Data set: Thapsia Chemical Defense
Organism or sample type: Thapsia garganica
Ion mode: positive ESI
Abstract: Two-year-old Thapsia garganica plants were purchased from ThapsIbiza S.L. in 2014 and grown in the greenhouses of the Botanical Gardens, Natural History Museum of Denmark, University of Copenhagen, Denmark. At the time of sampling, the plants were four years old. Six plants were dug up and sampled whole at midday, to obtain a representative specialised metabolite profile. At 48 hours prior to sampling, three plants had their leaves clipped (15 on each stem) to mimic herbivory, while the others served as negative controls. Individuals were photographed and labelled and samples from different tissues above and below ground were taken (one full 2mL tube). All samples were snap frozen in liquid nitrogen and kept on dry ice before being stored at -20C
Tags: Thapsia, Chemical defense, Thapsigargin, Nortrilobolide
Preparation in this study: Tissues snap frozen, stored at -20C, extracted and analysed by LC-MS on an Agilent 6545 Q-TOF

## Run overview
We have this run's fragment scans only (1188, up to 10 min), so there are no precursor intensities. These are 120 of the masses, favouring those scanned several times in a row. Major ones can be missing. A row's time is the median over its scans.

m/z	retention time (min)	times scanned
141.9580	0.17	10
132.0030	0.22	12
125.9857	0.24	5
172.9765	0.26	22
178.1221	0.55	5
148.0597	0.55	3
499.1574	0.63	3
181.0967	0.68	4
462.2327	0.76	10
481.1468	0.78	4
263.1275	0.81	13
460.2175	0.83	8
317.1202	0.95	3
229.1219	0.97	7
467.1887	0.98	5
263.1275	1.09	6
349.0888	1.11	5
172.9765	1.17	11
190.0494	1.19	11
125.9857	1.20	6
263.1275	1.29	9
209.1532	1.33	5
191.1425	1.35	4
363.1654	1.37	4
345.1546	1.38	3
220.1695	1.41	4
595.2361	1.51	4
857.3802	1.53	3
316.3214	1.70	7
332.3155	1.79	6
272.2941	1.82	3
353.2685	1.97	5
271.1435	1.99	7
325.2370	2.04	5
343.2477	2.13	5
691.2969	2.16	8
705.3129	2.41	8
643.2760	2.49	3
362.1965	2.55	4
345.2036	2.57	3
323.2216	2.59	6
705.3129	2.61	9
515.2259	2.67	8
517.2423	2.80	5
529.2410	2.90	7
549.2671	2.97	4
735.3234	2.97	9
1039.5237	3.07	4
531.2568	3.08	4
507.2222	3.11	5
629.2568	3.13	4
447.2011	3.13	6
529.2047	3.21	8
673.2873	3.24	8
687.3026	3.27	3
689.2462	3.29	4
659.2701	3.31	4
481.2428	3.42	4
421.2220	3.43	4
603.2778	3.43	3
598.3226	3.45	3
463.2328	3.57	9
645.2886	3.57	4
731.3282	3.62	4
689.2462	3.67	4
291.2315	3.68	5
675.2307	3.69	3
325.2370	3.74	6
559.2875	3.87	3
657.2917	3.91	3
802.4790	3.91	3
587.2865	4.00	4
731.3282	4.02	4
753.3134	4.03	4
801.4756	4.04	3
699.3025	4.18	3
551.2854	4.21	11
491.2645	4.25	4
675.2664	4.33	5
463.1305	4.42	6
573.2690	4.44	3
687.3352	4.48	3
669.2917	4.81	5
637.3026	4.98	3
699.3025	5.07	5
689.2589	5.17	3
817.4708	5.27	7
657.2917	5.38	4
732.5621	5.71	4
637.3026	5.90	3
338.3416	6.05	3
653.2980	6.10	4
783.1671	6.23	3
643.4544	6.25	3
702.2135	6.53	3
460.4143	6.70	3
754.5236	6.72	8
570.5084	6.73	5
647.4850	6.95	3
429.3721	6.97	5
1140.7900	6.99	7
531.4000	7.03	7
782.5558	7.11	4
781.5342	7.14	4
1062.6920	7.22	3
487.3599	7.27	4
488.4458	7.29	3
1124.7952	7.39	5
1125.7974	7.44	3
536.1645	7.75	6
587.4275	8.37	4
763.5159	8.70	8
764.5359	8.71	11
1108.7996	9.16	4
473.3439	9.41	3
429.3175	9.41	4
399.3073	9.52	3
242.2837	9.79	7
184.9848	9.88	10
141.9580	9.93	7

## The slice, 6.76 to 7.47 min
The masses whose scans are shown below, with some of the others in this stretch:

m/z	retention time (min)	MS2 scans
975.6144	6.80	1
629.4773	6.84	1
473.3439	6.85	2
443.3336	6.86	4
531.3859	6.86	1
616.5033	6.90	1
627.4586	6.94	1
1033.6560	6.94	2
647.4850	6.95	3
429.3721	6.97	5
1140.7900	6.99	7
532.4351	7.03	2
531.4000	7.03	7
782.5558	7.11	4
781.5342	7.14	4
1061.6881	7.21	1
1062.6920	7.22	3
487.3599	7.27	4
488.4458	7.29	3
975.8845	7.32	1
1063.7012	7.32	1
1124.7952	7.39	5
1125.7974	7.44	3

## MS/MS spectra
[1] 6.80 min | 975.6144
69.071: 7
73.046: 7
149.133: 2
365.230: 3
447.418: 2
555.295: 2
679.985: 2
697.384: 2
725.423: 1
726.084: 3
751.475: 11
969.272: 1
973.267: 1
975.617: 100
Tentative composition C53H87N2O14+. Estimated probability 0.60.
Peaks:
  m/z 975.617 precursor
  m/z 697.384 C35H57N2O12+
  m/z 555.295 C32H43O8+
  m/z 447.418 C30H55O2+
  m/z 365.230 C21H33O5+
  m/z 149.133 C11H17+
  m/z 69.071 C5H9+
Possible structures for C53H83NO14 [M+NH4]+ (probability):
  13% 001, RAD, COC1CC2CCC(C)C(O)(O2)C(=O)C(=O)N2CCCCC2C(=O)OC(C(C)CC2CCC(OCCO)C(OC)C2)CC(=O)C(C)C=C(C)C(O)C(OC)C(=O)C(C)CC(C)C=CC=CC=C1C
  87% not listed

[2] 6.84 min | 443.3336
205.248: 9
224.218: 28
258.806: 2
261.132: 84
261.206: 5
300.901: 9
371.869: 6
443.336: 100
Ion formula C23H48NaO6+; adduct and structure open. This scan alone may not settle the call. Estimated probability 0.92.
Peaks:
  m/z 443.336 precursor
  m/z 261.206 C14H29O4+ (C9H19NaO2 lost)
  m/z 261.132 C10H22NaO6+ (C13H26 lost)
Possible structures for C23H48O6 [M+Na]+ (probability):
  12% 2-[2-[2-[2-(2-tridecoxyethoxy)ethoxy]ethoxy]ethoxy]ethanol, CCCCCCCCCCCCCOCCOCCOCCOCCOCCO
  7% CCCCCCCCC(CCCC)OCCOCCOCCOCCOCCO
  5% CCCCCCCC(CCCCC)OCCOCCOCCOCCOCCO
  4% CC(C)CCCCCCCCCCOCCOCCOCCOCCOCCO
  3% CCCCCCCCCC(CCC)OCCOCCOCCOCCOCCO
  69% not listed

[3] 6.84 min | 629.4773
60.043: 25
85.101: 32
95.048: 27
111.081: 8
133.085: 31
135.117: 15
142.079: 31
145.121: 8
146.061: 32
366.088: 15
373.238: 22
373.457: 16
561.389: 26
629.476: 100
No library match. No confident formula. Fragments with one fitting formula: 135.117 C10H15+, 111.081 C7H11O+, 85.101 C6H13+.

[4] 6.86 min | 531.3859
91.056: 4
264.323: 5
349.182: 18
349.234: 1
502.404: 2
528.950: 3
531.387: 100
Likely formula C27H56O8 ([M+Na]+, ion C27H56NaO8+). This ion alone may not settle the call. Estimated probability 0.76.
Peaks:
  m/z 531.387 precursor
  m/z 349.182 C14H30NaO8+ (C13H26 lost)

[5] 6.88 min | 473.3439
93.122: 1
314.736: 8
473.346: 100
Tentative composition C24H50NaO7+. This scan alone may not settle the call.

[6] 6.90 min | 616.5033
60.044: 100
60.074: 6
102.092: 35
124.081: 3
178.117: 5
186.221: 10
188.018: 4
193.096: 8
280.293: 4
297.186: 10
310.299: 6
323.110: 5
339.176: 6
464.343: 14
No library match. No confident formula. Fragments with one fitting formula: 102.092 C5H12NO+, 60.044 C2H6NO+.

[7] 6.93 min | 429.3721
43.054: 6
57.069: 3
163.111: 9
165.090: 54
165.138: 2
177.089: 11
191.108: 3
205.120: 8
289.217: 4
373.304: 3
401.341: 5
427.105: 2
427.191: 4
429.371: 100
Ion formula C29H49O2+; adduct and structure open. Estimated probability 0.95.
Peaks:
  m/z 429.371 precursor
  m/z 401.341 C27H45O2+ (C2H4 lost)
  m/z 289.217 C19H29O2+ (C10H20 lost)
  m/z 205.120 C13H17O2+
  m/z 177.089 C11H13O2+
  m/z 165.090 C10H13O2+
  m/z 163.111 C11H15O+
  m/z 57.069 C4H9+
  m/z 43.054 C3H7+

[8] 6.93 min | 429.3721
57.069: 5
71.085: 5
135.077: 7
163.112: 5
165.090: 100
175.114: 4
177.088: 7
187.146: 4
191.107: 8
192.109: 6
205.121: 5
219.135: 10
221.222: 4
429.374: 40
Ion formula C29H49O2+; adduct and structure open. Estimated probability 0.98.
Peaks:
  m/z 429.374 precursor
  m/z 205.121 C13H17O2+
  m/z 191.107 C12H15O2+
  m/z 187.146 C14H19+
  m/z 165.090 C10H13O2+
  m/z 163.112 C11H15O+
  m/z 71.085 C5H11+
  m/z 57.069 C4H9+

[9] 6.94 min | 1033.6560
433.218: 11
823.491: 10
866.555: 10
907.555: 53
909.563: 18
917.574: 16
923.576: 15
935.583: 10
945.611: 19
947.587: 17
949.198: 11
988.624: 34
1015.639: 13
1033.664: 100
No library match. No confident formula. Losses from the precursor: H2O to 1015.639.

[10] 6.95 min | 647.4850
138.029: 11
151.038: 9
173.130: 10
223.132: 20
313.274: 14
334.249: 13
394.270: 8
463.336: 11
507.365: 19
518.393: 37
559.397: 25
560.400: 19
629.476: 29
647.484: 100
Tentative composition C37H68NaO7+. This ion alone may not settle the call. Estimated probability 0.62.
Peaks:
  m/z 647.484 precursor
  m/z 629.476 C37H66NaO6+ (H2O lost)
  m/z 560.400 C32H57NaO6+•
  m/z 559.397 C32H56NaO6+ (C5H12O lost)
  m/z 463.336 C26H48NaO5+ (C11H20O2 lost)
  m/z 313.274 C19H37O3+
  m/z 223.132 C13H19O3+
  m/z 151.038 C8H7O3+

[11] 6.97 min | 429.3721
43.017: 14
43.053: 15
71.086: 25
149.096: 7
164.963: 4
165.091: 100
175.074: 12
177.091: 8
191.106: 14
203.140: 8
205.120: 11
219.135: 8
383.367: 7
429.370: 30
Likely formula C29H48O2 ([M+H]+, ion C29H49O2+). Estimated probability 0.84.
Peaks:
  m/z 429.370 precursor
  m/z 383.367 C28H47+ (CH2O2 lost)
  m/z 191.106 C12H15O2+
  m/z 177.091 C11H13O2+
  m/z 175.074 C11H11O2+
  m/z 165.091 C10H13O2+
  m/z 149.096 C10H13O+
  m/z 71.086 C5H11+
  m/z 43.053 C3H7+
  m/z 43.017 C2H3O+

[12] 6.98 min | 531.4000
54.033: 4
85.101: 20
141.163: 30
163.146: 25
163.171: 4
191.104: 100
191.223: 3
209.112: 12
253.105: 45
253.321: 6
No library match. No confident formula. Fragments with one fitting formula: 141.163 C10H21+, 85.101 C6H13+.

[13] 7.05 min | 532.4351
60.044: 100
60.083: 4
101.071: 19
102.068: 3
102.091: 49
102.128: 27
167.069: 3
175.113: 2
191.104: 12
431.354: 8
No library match. No confident formula. Fragments with one fitting formula: 102.128 C6H16N+, 101.071 C4H9N2O+, 60.044 C2H6NO+.

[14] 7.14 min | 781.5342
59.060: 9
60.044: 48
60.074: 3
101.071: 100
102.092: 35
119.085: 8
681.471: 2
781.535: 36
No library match. No confident formula. Fragments with one fitting formula: 119.085 C9H11+, 102.092 C5H12NO+, 101.071 C4H9N2O+, 60.044 C2H6NO+, 59.060 C2H7N2+.

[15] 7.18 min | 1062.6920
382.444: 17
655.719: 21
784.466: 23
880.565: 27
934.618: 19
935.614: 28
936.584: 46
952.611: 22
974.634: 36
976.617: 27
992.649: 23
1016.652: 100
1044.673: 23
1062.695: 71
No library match. No confident formula. Losses from the precursor: H2O to 1044.673, C2H6O to 1016.652.

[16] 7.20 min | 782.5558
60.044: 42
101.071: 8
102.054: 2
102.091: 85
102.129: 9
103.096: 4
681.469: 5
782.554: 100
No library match. No confident formula. Fragments with one fitting formula: 101.071 C4H9N2O+, 60.044 C2H6NO+.

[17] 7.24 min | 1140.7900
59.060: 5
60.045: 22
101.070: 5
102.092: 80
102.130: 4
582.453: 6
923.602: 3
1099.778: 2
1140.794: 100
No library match. No confident formula. Fragments with one fitting formula: 102.092 C5H12NO+, 101.070 C4H9N2O+, 60.045 C2H6NO+, 59.060 C2H7N2+.

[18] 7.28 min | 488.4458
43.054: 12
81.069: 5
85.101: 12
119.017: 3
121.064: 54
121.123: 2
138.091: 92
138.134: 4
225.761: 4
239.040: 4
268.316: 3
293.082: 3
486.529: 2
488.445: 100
Ion formula C32H58NO2+; adduct and structure open. Estimated probability 1.00.
Peaks:
  m/z 488.445 precursor
  m/z 138.091 C8H12NO+
  m/z 121.064 C8H9O+
  m/z 85.101 C6H13+
  m/z 81.069 C6H9+
  m/z 43.054 C3H7+

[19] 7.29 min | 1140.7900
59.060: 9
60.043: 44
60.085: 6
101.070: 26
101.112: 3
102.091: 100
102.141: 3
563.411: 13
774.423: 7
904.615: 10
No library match. No confident formula. Fragments with one fitting formula: 101.070 C4H9N2O+, 60.043 C2H6NO+, 59.060 C2H7N2+.

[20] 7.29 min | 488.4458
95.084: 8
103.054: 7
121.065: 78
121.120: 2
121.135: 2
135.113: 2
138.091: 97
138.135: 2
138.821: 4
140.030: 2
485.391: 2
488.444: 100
Ion formula C32H58NO2+; adduct and structure open. Estimated probability 1.00. Likely class: Phenols.
Peaks:
  m/z 488.444 precursor
  m/z 138.091 C8H12NO+
  m/z 121.065 C8H9O+
  m/z 103.054 C8H7+
  m/z 95.084 C7H11+

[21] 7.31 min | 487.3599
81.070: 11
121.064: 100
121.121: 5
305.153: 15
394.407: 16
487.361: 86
Likely formula C25H52O7 ([M+Na]+, ion C25H52NaO7+). This scan alone may not settle the call. Estimated probability 0.76.
Peaks:
  m/z 487.361 precursor
  m/z 121.064 C8H9O+
  m/z 81.070 C6H9+
Possible structures for C25H52O7 [M+Na]+ (probability):
  35% CCCCCCCCCCCCCOCCOCCOCCOCCOCCOCCO
  5% CC(C)CCCCCCCCCCOCCOCCOCCOCCOCCOCCO
  60% not listed

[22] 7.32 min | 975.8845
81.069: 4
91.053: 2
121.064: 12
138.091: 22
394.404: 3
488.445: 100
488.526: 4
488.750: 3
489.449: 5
Tentative composition C64H115N2O4+. Estimated probability 0.84.
Peaks:
  m/z 488.445 C32H58NO2+
  m/z 138.091 C8H12NO+
  m/z 121.064 C8H9O+

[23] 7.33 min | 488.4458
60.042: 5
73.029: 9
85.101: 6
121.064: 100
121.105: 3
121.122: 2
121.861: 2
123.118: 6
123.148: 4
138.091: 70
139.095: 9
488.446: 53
Tentatively N-Tetracosanoyltyramine, CCCCCCCCCCCCCCCCCCCCCCCC(=O)NCCc1ccc(O)cc1 or a related isomer (C32H57NO2, [M+H]+). Estimated probability 0.67.
Peaks:
  m/z 488.446 precursor
  m/z 138.091 C8H12NO+
  m/z 121.064 C8H9O+
  m/z 85.101 C6H13+
  m/z 73.029 C3H5O2+

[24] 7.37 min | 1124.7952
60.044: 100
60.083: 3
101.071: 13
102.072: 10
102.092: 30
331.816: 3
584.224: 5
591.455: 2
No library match. No confident formula. Fragments with one fitting formula: 102.092 C5H12NO+, 101.071 C4H9N2O+, 60.044 C2H6NO+.

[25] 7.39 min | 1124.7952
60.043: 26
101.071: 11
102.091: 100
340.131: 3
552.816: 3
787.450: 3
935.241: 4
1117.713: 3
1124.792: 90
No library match. No confident formula. Fragments with one fitting formula: 101.071 C4H9N2O+, 60.043 C2H6NO+.

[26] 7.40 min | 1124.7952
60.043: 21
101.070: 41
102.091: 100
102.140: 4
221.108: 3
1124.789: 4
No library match. No confident formula. Fragments with one fitting formula: 101.070 C4H9N2O+, 60.043 C2H6NO+.

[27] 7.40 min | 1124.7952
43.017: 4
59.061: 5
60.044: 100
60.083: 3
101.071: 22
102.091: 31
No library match. No confident formula. Fragments with one fitting formula: 101.071 C4H9N2O+, 60.044 C2H6NO+, 59.061 C2H7N2+.

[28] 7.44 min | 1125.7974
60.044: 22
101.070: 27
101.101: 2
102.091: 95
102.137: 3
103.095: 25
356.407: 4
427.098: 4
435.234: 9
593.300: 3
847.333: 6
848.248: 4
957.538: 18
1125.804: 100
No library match. No confident formula. Fragments with one fitting formula: 101.070 C4H9N2O+, 60.044 C2H6NO+.

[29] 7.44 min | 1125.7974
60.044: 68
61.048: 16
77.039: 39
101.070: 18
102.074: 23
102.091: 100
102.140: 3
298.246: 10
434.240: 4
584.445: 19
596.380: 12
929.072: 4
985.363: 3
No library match. No confident formula. Fragments with one fitting formula: 101.070 C4H9N2O+, 77.039 C6H5+, 60.044 C2H6NO+.

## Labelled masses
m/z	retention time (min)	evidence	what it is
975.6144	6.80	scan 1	tentatively C53H87N2O14+
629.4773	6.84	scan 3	unknown
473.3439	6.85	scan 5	tentatively C24H50NaO7+
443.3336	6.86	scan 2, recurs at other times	probably C23H48NaO6+ (perhaps background, or a peak's tail)
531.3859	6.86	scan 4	probably C27H56O8 [M+Na]+
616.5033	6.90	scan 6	unknown
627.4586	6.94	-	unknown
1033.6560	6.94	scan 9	unknown
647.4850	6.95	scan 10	tentatively C37H68NaO7+
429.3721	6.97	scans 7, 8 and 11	probably C29H48O2 [M+H]+
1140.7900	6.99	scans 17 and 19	unknown
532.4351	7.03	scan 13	unknown
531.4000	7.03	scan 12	unknown
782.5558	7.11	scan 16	unknown
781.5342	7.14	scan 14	unknown
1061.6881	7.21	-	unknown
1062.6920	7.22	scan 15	unknown
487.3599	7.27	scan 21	probably C25H52O7 [M+Na]+
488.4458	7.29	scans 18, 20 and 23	tentatively N-Tetracosanoyltyramine or an isomer, C32H57NO2 [M+H]+
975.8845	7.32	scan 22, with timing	probably [2M+H]+ of the molecule that gives 488.4458 (tentatively N-Tetracosanoyltyramine or an isomer)
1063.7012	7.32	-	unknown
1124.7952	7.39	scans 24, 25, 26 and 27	unknown
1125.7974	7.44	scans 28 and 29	unknown

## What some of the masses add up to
- At 7.29 min, 2 masses probably come from one molecule, tentatively N-Tetracosanoyltyramine or an isomer (C32H57NO2): 488.4458 [M+H]+ and 975.8845 [2M+H]+.